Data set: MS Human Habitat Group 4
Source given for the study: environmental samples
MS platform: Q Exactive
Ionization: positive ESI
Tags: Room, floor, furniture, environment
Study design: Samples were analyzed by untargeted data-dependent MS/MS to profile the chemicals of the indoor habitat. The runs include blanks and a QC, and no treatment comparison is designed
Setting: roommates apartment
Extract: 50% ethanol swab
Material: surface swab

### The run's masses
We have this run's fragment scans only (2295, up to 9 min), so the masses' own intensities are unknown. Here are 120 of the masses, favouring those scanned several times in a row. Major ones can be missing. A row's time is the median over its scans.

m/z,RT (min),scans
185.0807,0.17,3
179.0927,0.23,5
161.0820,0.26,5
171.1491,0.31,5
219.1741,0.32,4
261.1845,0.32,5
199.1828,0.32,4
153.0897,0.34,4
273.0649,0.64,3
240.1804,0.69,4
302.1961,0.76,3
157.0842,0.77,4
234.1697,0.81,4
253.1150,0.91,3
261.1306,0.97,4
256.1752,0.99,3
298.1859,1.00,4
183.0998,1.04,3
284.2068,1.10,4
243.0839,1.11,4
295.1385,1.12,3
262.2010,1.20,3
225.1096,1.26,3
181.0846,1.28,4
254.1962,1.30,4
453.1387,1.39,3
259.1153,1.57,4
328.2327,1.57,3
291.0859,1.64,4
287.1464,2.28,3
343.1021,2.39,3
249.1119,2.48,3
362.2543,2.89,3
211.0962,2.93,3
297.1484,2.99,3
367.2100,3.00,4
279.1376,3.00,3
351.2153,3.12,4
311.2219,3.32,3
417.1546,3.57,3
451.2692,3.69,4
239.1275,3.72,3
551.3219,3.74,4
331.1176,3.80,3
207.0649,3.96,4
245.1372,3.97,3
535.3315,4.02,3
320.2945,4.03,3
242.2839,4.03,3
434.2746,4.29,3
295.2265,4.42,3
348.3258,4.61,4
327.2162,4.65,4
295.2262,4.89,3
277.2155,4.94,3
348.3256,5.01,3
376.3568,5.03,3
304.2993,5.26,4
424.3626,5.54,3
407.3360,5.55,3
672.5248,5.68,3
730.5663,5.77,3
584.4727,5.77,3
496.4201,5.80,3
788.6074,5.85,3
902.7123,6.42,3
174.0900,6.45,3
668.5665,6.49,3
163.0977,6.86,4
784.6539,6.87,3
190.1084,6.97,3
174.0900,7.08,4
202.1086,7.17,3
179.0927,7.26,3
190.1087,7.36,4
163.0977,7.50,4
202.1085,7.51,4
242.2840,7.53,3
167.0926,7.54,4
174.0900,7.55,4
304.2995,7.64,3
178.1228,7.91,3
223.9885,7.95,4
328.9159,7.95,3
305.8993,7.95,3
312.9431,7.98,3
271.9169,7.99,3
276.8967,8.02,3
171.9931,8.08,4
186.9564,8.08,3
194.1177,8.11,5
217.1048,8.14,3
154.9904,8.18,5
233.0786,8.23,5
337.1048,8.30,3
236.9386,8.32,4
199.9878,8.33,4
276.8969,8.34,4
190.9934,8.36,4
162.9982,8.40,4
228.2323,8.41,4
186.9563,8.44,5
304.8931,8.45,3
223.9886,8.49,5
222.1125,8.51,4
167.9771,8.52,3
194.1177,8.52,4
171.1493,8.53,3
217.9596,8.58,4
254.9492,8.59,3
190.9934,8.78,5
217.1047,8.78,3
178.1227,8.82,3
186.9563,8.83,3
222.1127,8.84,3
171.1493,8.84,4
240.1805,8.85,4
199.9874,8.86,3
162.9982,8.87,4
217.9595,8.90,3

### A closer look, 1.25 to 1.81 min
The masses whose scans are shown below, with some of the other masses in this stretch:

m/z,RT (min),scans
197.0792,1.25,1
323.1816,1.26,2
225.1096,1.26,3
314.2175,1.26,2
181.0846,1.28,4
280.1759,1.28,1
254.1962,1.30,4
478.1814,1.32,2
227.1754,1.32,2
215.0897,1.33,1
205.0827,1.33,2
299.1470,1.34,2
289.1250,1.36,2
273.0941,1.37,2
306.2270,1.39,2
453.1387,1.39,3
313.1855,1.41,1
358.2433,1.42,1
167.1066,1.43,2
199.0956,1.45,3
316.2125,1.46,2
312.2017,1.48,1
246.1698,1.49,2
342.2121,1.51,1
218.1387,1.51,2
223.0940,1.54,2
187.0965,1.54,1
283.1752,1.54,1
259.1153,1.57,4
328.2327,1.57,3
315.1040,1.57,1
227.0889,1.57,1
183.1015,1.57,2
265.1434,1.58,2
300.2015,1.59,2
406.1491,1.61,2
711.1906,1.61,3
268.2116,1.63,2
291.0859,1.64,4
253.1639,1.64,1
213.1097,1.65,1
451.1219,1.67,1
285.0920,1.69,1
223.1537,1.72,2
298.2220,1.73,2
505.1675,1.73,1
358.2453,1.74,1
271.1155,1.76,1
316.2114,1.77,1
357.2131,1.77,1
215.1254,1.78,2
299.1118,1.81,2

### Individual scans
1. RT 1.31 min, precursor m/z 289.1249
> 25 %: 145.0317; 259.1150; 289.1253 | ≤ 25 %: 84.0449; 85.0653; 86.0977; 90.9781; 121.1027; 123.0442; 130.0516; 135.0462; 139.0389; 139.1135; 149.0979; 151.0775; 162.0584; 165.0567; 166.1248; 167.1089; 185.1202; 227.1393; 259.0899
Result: Precursor loses CH2O to 259.1150. Small ions: 85.0653 C5H9O+, 84.0449 C4H6NO+. Often a marker: 84.0449 (glutamate or glutamine fragment); isomers are possible. Formula: undetermined. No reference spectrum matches.

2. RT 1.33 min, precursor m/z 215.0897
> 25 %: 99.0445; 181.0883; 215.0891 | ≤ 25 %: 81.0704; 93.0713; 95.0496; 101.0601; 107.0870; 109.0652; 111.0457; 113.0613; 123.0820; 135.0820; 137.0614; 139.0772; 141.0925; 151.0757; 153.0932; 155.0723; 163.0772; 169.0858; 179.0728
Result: Tentative composition C8H16NaO5+. Another ion of the same compound would help confirm this.

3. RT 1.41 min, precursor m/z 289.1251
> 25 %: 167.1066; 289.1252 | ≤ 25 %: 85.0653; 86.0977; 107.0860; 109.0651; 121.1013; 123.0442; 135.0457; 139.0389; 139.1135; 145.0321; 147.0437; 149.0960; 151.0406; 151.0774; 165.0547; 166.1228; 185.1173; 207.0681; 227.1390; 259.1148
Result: Precursor loses CH2O to 259.1148. Small ions: 121.1013 C9H13+, 109.0651 C7H9O+, 107.0860 C8H11+, 85.0653 C5H9O+. Candidate ion formulas, none certain: C11H22NaO7+, score 0.14. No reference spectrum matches.

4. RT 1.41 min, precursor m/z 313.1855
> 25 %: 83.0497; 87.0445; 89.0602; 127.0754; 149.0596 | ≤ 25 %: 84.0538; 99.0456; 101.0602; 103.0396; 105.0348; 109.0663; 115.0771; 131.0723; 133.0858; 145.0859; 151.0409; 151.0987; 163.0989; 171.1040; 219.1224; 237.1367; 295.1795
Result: C13H29O8+; most likely C13H28O8 as [M+H]+. No structure assigned.
Ranked candidates for C13H28O8 [M+H]+: pentaerythritol ethoxylate (3/4 EO/OH), OCCOCC(COCCO)(COCCO)COCCO 16%; OCCOCCOCC(CO)(COCCO)COCCO 5%; something else 79%
Peak assignments: 83.0497 = C5H7O+; 87.0445 = C4H7O2+; 89.0602 = C4H9O2+; 101.0602 = C5H9O2+; 103.0396 = C4H7O3+; 127.0754 = C7H11O2+; 145.0859 = C7H13O3+; 149.0596 = C9H9O2+; 219.1224 = C10H19O5+

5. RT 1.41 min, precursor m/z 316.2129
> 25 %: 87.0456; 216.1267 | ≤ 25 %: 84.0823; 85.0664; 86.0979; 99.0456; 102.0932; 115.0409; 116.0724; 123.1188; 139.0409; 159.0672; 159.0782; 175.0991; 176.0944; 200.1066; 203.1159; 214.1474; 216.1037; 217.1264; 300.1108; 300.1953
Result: Formula: undetermined. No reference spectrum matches.

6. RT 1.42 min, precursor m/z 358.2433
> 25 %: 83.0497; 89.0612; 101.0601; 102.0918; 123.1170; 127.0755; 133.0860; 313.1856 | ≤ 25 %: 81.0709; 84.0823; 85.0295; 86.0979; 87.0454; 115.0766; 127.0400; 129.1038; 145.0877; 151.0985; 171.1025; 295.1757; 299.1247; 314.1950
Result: Tentative composition C15H36NO8+. A better scan would help confirm this.
Peak assignments: 81.0709 = C6H9+; 83.0497 = C5H7O+; 85.0295 = C4H5O2+; 101.0601 = C5H9O2+; 123.1170 = C9H15+; 127.0400 = C6H7O3+; 127.0755 = C7H11O2+; 151.0985 = C9H13NO+•; 171.1025 = C9H15O3+; 295.1757 = C13H27O7+; 313.1856 = C13H29O8+ loss of C2H7N

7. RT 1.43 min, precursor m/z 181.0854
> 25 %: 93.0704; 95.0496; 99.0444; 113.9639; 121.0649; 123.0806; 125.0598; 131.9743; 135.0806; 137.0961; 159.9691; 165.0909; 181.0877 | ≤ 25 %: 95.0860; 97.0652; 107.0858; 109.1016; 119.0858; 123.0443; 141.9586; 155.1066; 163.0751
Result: Precursor loses CO2 to 137.0961, CH2O2 to 135.0806, C2H4O2 to 121.0649, C3H2O3 to 95.0860. Small ions: 123.0443 C7H7O2+, 119.0858 C9H11+, 109.1016 C8H13+, 107.0858 C8H11+, 99.0444 C5H7O2+, 97.0652 C6H9O+, 95.0860 C7H11+, 95.0496 C6H7O+, 93.0704 C7H9+. Formula: undetermined. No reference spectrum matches.

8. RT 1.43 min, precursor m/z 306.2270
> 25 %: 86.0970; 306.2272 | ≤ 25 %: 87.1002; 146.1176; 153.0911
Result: Tentative composition C15H32NO5+.
Peak assignments: 86.0970 = C5H12N+; 146.1176 = C7H16NO2+; 306.2272 = C15H32NO5+ (precursor)

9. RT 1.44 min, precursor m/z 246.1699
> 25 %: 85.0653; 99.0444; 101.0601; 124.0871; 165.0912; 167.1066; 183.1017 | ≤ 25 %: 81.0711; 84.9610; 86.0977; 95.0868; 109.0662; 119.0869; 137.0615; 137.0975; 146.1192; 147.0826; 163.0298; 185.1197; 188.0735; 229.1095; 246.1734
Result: Tentative composition C12H24NO4+.

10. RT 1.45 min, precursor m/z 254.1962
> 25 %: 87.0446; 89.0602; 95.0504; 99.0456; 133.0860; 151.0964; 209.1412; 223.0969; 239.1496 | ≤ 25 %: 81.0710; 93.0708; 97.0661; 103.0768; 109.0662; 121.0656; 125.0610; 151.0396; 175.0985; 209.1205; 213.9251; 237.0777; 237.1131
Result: C11H28NO5+; most likely C11H24O5 as [M+NH4]+. No structure assigned.

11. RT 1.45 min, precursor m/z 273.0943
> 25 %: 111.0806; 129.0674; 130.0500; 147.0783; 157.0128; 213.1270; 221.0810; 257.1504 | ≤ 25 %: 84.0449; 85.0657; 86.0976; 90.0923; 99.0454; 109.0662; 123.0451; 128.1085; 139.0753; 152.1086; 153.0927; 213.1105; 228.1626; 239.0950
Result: Small ions: 130.0500 C5H8NO3+, 111.0806 C7H11O+, 85.0657 C5H9O+, 84.0449 C4H6NO+. Often a marker: 84.0449 (glutamate or glutamine fragment); isomers are possible. Formula: undetermined. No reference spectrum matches.

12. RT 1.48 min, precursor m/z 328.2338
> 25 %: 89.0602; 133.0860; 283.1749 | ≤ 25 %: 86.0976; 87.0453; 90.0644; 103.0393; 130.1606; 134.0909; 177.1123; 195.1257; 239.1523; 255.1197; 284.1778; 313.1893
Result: [M+NH4]+ of C14H30O7; best candidate, uncertain: CCOCCOCCOCCOCCOCCOCCO. Class: Organooxygen compounds.
Ranked candidates for C14H30O7 [M+NH4]+: CCOCCOCCOCCOCCOCCOCCO 60%; something else 40%
Peak assignments: 89.0602 = C4H9O2+; 103.0393 = C4H7O3+; 177.1123 = C8H17O4+; 283.1749 = C12H27O7+ loss of C2H7N

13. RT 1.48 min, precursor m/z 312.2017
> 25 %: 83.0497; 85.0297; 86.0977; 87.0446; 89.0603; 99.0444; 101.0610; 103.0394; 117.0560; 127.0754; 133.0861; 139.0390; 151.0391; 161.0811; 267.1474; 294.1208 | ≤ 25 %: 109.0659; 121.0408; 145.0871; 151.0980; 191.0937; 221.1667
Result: Tentative composition C13H30NO7+. The call may need more than this one scan.
Peak assignments: 83.0497 = C5H7O+; 87.0446 = C4H7O2+; 89.0603 = C4H9O2+; 99.0444 = C5H7O2+; 103.0394 = C4H7O3+; 127.0754 = C7H11O2+; 139.0390 = C7H7O3+; 145.0871 = C7H13O3+; 151.0391 = C8H7O3+; 161.0811 = C7H13O4+

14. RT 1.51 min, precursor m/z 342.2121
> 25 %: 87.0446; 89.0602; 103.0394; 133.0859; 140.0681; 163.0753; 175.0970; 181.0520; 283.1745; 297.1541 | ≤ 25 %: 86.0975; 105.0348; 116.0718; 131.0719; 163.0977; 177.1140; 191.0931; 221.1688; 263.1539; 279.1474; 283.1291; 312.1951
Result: C14H32NO8+; most likely C14H28O8 as [M+NH4]+. No structure assigned.
Peak assignments: 87.0446 = C4H7O2+; 89.0602 = C4H9O2+; 103.0394 = C4H7O3+; 163.0753 = C10H11O2+; 175.0970 = C8H15O4+; 283.1745 = C12H27O7+ loss of C2H5NO; 297.1541 = C12H25O8+ loss of C2H7N

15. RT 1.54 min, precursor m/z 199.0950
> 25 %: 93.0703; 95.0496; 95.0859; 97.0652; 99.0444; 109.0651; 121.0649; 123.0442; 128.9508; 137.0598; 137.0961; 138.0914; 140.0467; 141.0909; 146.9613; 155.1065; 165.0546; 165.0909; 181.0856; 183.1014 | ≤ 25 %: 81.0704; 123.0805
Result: C10H15O4+; most likely C10H14O4 as [M+H]+. No structure assigned.
Peak assignments: 81.0704 = C6H9+; 93.0703 = C7H9+; 95.0496 = C6H7O+; 95.0859 = C7H11+; 97.0652 = C6H9O+; 99.0444 = C5H7O2+; 109.0651 = C7H9O+ loss of C3H6O3; 121.0649 = C8H9O+ loss of C2H6O3; 123.0442 = C7H7O2+ loss of C3H8O2; 123.0805 = C8H11O+ loss of C2H4O3; 137.0598 = C8H9O2+ loss of C2H6O2; 137.0961 = C9H13O+ loss of CH2O3; 140.0467 = C7H8O3+•; 141.0909 = C8H13O2+ loss of C2H2O2; 155.1065 = C9H15O2+ loss of CO2; 165.0546 = C9H9O3+; 181.0856 = C10H13O3+ loss of H2O

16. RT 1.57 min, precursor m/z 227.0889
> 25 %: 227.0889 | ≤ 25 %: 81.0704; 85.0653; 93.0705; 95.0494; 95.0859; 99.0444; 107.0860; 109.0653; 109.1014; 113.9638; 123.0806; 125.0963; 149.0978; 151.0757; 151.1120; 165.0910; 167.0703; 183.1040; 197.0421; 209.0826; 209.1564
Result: C9H16NaO5+; most likely C9H16O5 as [M+Na]+. No structure assigned. Another ion of the same compound would help confirm this.
Peak assignments: 81.0704 = C6H9+; 85.0653 = C5H9O+; 93.0705 = C7H9+; 95.0494 = C6H7O+; 95.0859 = C7H11+; 99.0444 = C5H7O2+; 107.0860 = C8H11+; 109.0653 = C7H9O+; 109.1014 = C8H13+; 123.0806 = C8H11O+; 125.0963 = C8H13O+; 151.0757 = C9H11O2+; 167.0703 = C9H11O3+; 197.0421 = C7H10NaO5+ loss of C2H6; 227.0889 = C9H16NaO5+ (precursor)

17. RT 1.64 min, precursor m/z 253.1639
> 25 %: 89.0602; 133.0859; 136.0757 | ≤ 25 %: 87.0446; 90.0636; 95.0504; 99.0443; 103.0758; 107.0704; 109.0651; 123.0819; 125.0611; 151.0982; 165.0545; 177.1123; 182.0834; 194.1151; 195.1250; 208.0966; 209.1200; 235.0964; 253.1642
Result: C11H25O6+; most likely C11H24O6 as [M+H]+. No structure assigned. Class: Organooxygen compounds.
Peak assignments: 87.0446 = C4H7O2+; 89.0602 = C4H9O2+; 99.0443 = C5H7O2+; 103.0758 = C5H11O2+; 107.0704 = C4H11O3+; 177.1123 = C8H17O4+ loss of C3H8O2; 253.1642 = C11H25O6+ (precursor)

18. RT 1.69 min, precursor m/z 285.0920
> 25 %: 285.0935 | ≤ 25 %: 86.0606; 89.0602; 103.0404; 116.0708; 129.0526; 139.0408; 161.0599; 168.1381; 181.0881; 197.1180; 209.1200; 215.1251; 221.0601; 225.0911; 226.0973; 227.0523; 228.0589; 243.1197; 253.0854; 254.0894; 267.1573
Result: Small ions: 116.0708 C5H10NO2+, 89.0602 C4H9O2+, 86.0606 C4H8NO+. Often a marker: 89.0602 (polyethylene glycol unit); isomers are possible. Formula: undetermined. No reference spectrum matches.

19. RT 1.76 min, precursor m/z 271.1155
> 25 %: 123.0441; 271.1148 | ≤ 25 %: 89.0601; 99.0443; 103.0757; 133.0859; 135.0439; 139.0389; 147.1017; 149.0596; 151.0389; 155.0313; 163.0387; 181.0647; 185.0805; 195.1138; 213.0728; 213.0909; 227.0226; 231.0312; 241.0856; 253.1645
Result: Small ions: 103.0757 C5H11O2+, 99.0443 C5H7O2+, 89.0601 C4H9O2+. Formula: undetermined. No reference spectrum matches.

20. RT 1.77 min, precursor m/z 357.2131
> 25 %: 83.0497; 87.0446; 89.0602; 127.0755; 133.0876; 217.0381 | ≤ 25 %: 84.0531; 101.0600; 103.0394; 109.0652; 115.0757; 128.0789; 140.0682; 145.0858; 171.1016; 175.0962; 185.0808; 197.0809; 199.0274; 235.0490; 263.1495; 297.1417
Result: C15H33O9+; most likely C15H32O9 as [M+H]+. No structure assigned. Class: Organooxygen compounds.
Peak assignments: 83.0497 = C5H7O+; 87.0446 = C4H7O2+; 89.0602 = C4H9O2+; 101.0600 = C5H9O2+; 103.0394 = C4H7O3+; 109.0652 = C7H9O+; 115.0757 = C6H11O2+; 127.0755 = C7H11O2+; 145.0858 = C7H13O3+; 171.1016 = C9H15O3+; 175.0962 = C8H15O4+; 185.0808 = C9H13O4+; 263.1495 = C12H23O6+

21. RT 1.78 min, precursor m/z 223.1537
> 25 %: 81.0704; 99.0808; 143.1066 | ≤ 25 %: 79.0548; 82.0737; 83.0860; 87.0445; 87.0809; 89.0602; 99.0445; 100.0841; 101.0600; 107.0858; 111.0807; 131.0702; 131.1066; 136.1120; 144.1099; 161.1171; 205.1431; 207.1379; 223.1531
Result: C10H23O5+; most likely C10H22O5 as [M+H]+. No structure assigned.
Peak assignments: 79.0548 = C6H7+; 81.0704 = C6H9+; 83.0860 = C6H11+; 87.0445 = C4H7O2+; 89.0602 = C4H9O2+; 99.0808 = C6H11O+; 101.0600 = C5H9O2+; 131.1066 = C7H15O2+ loss of C3H8O3; 143.1066 = C8H15O2+; 161.1171 = C8H17O3+ loss of C2H6O2; 205.1431 = C10H21O4+ loss of H2O; 223.1531 = C10H23O5+ (precursor)

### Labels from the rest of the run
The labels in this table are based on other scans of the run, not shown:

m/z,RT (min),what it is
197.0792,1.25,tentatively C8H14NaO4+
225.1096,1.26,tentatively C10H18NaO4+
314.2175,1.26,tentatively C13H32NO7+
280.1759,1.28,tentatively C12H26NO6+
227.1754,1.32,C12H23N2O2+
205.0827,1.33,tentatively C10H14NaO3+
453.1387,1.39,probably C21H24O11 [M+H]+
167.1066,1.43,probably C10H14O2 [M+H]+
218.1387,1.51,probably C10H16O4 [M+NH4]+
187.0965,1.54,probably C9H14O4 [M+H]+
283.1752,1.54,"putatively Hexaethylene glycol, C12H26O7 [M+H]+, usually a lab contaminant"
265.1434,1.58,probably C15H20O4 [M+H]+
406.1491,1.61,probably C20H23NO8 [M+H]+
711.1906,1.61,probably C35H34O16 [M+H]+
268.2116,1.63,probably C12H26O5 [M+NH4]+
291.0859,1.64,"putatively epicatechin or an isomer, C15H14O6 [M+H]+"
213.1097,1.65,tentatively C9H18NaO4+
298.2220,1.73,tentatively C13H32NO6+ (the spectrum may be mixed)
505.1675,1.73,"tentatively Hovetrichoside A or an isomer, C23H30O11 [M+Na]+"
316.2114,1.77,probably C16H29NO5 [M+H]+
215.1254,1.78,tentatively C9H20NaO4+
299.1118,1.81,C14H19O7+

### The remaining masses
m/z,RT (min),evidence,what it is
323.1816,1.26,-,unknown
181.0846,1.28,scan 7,unknown
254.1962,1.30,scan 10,probably C11H24O5 [M+NH4]+
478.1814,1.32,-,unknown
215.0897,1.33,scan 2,tentatively C8H16NaO5+
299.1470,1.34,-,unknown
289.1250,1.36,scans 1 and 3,unknown
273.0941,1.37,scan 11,unknown
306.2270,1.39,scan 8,tentatively C15H32NO5+
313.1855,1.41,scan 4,probably C13H28O8 [M+H]+
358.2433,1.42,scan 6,tentatively C15H36NO8+
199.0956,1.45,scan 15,probably C10H14O4 [M+H]+
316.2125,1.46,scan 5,unknown
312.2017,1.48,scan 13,tentatively C13H30NO7+
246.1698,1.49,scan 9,tentatively C12H24NO4+
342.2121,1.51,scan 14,probably C14H28O8 [M+NH4]+
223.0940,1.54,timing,probably [M+Na]+ of the molecule that gives 218.1387 (C10H16O4)
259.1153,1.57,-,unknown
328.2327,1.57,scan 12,"tentatively CCOCCOCCOCCOCCOCCOCCO, C14H30O7 [M+NH4]+, usually a lab contaminant"
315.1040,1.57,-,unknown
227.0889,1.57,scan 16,probably C9H16O5 [M+Na]+
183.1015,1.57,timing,probably [M+H-H2O]+ of the molecule that gives 218.1387 (C10H16O4)
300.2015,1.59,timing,"probably [M+NH4]+ of the molecule that gives 283.1752 (putatively Hexaethylene glycol), usually a lab contaminant"
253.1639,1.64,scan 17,probably C11H24O6 [M+H]+
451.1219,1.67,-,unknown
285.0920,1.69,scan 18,unknown
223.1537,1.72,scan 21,probably C10H22O5 [M+H]+
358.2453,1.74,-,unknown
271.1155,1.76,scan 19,unknown
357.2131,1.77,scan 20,probably C15H32O9 [M+H]+

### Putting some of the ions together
- At 1.51 min, 3 masses probably come from one molecule, C10H16O4: 218.1387 [M+NH4]+, 223.0940 [M+Na]+ and 183.1015 [M+H-H2O]+.
- At 1.54 min, 2 masses probably come from one molecule, putatively Hexaethylene glycol (C12H26O7), usually a lab contaminant: 283.1752 [M+H]+ and 300.2015 [M+NH4]+.